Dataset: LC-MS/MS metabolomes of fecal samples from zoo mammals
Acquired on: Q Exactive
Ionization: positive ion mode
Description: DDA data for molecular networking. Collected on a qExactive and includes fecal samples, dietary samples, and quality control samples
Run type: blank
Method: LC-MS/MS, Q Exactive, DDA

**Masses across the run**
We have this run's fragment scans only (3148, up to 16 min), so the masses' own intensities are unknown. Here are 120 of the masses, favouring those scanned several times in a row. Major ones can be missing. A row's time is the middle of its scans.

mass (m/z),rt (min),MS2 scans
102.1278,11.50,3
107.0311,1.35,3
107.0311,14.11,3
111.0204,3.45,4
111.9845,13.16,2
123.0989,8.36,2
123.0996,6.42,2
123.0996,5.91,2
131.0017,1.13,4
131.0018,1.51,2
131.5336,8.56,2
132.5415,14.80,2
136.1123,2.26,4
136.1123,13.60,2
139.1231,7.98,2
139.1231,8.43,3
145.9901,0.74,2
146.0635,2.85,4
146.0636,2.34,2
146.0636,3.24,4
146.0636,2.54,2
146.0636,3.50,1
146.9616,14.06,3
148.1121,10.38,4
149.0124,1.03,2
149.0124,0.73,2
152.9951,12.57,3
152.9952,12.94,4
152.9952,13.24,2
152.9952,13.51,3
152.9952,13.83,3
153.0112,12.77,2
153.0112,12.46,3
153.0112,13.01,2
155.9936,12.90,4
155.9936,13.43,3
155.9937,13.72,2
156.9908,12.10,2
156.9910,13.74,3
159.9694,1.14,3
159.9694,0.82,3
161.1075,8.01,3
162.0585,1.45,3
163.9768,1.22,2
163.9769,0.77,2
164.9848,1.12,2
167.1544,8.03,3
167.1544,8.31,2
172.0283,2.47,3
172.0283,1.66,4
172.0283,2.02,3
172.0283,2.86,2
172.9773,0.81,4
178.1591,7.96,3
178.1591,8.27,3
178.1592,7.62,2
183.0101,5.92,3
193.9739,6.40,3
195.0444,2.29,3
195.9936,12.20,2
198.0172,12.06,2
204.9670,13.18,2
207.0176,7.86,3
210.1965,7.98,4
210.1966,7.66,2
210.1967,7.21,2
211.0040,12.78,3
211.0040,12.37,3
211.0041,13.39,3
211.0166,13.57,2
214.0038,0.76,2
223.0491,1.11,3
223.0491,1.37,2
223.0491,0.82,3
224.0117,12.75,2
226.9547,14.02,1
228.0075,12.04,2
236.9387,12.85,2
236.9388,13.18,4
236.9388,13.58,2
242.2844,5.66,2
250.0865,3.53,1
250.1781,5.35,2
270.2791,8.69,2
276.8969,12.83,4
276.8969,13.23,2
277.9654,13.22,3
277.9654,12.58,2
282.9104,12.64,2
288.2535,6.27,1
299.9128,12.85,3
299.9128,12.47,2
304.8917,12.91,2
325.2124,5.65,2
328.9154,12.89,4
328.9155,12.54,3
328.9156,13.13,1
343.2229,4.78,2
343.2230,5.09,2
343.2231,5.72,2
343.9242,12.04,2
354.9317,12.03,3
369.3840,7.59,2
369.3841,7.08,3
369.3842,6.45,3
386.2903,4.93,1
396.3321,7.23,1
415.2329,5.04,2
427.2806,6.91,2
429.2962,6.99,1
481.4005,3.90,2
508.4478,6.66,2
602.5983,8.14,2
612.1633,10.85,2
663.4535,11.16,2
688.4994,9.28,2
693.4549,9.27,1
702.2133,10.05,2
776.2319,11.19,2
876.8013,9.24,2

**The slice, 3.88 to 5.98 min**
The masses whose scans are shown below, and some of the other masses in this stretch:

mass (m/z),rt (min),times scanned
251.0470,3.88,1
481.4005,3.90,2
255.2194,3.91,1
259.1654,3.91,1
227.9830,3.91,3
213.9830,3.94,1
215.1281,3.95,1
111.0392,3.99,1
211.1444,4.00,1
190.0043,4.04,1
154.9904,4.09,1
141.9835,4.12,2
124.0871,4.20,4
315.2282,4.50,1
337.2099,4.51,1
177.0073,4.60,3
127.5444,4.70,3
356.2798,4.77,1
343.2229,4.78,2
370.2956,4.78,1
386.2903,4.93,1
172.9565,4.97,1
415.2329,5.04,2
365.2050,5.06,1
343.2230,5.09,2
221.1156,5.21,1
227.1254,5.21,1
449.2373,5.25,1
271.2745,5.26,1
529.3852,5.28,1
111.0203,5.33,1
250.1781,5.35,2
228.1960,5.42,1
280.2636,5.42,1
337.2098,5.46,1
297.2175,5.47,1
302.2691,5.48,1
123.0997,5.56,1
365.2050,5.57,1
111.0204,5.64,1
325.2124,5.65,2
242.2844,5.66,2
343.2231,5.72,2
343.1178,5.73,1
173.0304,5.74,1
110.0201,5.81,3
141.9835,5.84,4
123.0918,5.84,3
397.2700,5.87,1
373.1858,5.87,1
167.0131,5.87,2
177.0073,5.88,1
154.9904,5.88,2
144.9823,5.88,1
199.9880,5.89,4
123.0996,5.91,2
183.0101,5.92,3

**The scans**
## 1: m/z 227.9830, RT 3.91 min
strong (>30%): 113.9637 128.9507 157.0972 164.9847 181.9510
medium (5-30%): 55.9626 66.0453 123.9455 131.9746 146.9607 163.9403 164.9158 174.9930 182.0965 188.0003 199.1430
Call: Reads as inorganic or metal-containing ion. (p = 0.65)

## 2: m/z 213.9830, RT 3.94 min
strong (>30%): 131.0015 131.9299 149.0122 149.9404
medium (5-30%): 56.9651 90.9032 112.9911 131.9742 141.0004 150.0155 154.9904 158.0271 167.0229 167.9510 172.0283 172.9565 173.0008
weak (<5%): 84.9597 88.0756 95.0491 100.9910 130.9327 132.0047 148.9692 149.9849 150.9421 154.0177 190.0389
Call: Reads as inorganic or metal-containing ion. (p = 0.80)

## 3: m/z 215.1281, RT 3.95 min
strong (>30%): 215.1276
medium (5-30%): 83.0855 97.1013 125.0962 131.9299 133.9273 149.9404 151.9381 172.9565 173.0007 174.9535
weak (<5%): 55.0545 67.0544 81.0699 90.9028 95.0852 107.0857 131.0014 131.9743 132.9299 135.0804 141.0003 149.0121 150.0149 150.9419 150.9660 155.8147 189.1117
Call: Precursor loses C5H8O4 to 83.0855. Assigned product ions: 125.0962 C8H13O+, 97.1013 C7H13+. Ion C11H19O4+, likely [M+H]+ of C11H18O4; structure open.

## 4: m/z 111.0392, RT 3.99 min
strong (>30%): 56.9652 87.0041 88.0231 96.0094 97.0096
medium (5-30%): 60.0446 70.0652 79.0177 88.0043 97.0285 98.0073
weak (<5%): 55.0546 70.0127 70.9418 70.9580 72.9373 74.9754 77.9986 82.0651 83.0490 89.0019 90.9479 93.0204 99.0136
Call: No confident formula. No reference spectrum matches.

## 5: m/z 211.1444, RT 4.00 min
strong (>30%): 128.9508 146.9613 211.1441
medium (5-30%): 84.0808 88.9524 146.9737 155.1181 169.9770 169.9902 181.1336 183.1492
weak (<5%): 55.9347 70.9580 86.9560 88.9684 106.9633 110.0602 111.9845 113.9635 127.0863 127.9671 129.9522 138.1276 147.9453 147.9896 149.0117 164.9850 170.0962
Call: Precursor loses CO to 183.1492, CH2O to 181.1336. Tentative composition C11H19N2O2+. This ion alone may not settle the call.

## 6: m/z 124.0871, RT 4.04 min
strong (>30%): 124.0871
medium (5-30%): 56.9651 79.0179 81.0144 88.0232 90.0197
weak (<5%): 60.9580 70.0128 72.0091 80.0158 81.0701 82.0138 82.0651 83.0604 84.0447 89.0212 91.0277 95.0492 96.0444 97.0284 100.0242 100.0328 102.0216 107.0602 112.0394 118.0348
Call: Precursor loses NH3 to 107.0602. Assigned ions: 107.0602 C6H7N2+, 83.0604 C4H7N2+, 82.0651 C5H8N+. Tentative composition C6H10N3+.

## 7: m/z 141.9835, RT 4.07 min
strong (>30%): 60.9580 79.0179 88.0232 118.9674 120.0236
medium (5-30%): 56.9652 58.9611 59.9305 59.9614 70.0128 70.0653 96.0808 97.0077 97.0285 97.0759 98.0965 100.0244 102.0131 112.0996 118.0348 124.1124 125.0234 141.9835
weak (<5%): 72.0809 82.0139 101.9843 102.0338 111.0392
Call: No confident formula. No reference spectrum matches.

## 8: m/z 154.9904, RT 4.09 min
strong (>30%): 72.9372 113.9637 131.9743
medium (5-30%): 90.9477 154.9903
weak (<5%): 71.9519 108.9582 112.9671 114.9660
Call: Reads as inorganic or metal-containing ion. (p = 0.80)

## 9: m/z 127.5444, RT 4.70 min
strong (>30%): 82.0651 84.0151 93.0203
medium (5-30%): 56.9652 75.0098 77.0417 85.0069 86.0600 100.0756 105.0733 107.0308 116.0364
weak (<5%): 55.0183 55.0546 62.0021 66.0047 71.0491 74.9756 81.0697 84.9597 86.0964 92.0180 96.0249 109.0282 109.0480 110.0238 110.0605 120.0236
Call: No confident formula. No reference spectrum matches.

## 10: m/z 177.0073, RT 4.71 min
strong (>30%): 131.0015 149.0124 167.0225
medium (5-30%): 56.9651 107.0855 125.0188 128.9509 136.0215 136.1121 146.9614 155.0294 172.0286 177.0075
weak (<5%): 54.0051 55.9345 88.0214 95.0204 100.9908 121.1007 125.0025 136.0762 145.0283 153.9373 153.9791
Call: Likely iron adduct ion: FeC2H9N4O2+. A better scan would help confirm this. (p = 0.82)

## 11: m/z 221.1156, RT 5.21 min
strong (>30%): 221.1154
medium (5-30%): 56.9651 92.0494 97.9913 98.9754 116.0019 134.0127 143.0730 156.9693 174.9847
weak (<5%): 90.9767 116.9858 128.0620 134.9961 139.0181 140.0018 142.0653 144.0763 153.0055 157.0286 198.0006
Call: Tentative composition C16H14N+. What was isolated is the M+1 isotope of that ion.

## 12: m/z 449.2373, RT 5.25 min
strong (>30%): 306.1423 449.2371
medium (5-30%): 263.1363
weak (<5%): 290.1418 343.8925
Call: Assigned ions: 306.1423 C13H21N3NaO4+, 263.1363 C12H20N2NaO3+. Tentative composition C20H34N4NaO6+. (p = 0.80)

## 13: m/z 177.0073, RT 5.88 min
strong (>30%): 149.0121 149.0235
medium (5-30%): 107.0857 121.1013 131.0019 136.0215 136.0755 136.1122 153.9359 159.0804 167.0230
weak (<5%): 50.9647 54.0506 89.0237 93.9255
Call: Precursor loses CO to 149.0121. No confident formula. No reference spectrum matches.

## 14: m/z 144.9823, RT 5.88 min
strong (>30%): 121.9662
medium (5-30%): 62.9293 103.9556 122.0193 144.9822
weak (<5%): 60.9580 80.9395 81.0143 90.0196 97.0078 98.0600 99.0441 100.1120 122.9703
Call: Reads as inorganic or metal-containing ion. A better scan would help confirm this. (p = 0.78)

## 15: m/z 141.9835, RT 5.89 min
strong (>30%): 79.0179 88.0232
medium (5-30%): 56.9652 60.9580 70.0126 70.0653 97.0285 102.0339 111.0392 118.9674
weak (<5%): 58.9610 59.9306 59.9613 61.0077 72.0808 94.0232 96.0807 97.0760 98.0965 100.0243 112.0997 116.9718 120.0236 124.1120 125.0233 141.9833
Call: Reads as inorganic or metal-containing ion. A better scan would help confirm this. (p = 0.78)

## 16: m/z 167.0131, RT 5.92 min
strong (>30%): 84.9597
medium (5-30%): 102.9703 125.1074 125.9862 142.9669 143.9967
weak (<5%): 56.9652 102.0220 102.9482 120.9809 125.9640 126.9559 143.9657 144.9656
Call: Reads as inorganic or metal-containing ion. (p = 0.80)

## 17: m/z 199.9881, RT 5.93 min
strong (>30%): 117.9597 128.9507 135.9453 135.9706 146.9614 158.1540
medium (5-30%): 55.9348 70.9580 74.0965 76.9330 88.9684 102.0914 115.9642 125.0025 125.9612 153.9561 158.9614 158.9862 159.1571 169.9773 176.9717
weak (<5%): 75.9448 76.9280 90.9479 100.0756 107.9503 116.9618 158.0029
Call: Reads as inorganic or metal-containing ion. (p = 0.80)

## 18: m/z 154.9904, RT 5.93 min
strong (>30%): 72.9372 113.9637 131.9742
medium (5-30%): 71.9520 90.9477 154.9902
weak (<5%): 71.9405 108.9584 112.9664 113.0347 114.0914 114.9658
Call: Reads as inorganic or metal-containing ion. (p = 0.80)

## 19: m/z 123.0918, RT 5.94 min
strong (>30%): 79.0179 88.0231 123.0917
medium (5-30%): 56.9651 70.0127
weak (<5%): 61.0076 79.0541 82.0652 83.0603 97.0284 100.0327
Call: Tentative composition C7H11N2+. The call may need more than this one scan.

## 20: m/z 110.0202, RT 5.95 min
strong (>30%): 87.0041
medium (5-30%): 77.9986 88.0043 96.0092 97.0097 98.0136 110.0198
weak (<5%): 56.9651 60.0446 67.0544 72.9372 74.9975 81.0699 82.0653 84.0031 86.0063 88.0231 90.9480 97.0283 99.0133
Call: Reads as inorganic or metal-containing ion. A better scan would help confirm this. (p = 0.90)

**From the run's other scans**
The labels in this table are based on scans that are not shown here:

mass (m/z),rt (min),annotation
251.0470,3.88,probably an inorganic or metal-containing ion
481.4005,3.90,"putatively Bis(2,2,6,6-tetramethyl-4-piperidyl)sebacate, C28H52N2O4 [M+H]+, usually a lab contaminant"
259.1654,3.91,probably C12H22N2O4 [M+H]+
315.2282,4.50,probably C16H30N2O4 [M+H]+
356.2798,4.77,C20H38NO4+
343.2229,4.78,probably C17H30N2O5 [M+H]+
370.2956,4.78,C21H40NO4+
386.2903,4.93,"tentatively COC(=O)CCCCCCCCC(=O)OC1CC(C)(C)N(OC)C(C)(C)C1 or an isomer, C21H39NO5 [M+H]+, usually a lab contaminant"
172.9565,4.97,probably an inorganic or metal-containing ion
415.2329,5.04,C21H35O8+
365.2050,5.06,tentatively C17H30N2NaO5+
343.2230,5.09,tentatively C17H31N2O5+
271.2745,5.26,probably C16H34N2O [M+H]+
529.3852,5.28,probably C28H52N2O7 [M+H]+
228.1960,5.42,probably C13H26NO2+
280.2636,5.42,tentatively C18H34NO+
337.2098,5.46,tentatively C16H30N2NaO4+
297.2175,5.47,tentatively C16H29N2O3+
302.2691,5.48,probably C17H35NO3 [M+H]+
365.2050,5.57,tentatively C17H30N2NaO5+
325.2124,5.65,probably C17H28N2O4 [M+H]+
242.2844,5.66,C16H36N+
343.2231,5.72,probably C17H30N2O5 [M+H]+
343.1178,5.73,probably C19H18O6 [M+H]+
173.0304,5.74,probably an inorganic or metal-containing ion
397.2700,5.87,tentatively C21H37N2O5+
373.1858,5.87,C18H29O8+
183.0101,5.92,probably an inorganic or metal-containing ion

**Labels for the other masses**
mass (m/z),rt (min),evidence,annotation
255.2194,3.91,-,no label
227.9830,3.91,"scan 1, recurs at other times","probably an inorganic or metal-containing ion (perhaps background, or a peak's tail)"
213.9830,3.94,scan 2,probably an inorganic or metal-containing ion
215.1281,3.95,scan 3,probably C11H18O4 [M+H]+
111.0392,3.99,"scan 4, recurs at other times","no label (perhaps background, or a peak's tail)"
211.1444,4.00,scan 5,tentatively C11H19N2O2+
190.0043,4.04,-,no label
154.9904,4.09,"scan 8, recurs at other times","probably an inorganic or metal-containing ion (perhaps background, or a peak's tail)"
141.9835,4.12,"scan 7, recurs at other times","no label (perhaps background, or a peak's tail)"
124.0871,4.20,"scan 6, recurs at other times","tentatively C6H10N3+ (perhaps background, or a peak's tail)"
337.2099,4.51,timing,probably [M+Na]+ of the molecule that gives 315.2282 (C16H30N2O4)
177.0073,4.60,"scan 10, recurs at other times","probably an iron adduct ion (perhaps background, or a peak's tail)"
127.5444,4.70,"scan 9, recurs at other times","no label (perhaps background, or a peak's tail)"
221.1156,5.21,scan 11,perhaps an isotope peak of C16H14N+
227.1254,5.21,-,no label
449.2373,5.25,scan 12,tentatively C20H34N4NaO6+
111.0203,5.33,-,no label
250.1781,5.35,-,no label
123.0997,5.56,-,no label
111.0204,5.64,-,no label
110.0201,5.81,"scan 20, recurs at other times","probably an inorganic or metal-containing ion (perhaps background, or a peak's tail)"
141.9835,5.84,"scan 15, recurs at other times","probably an inorganic or metal-containing ion (perhaps background, or a peak's tail)"
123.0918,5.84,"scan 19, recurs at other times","tentatively C7H11N2+ (perhaps background, or a peak's tail)"
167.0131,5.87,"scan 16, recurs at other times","probably an inorganic or metal-containing ion (perhaps background, or a peak's tail)"
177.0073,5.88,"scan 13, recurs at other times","no label (perhaps background, or a peak's tail)"
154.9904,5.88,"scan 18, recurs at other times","probably an inorganic or metal-containing ion (perhaps background, or a peak's tail)"
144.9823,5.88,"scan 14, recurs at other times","probably an inorganic or metal-containing ion (perhaps background, or a peak's tail)"
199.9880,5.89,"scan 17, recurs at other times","probably an inorganic or metal-containing ion (perhaps background, or a peak's tail)"
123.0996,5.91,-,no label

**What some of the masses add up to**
- At 4.50 min, 2 masses probably come from one molecule, C16H30N2O4: 315.2282 [M+H]+ and 337.2099 [M+Na]+.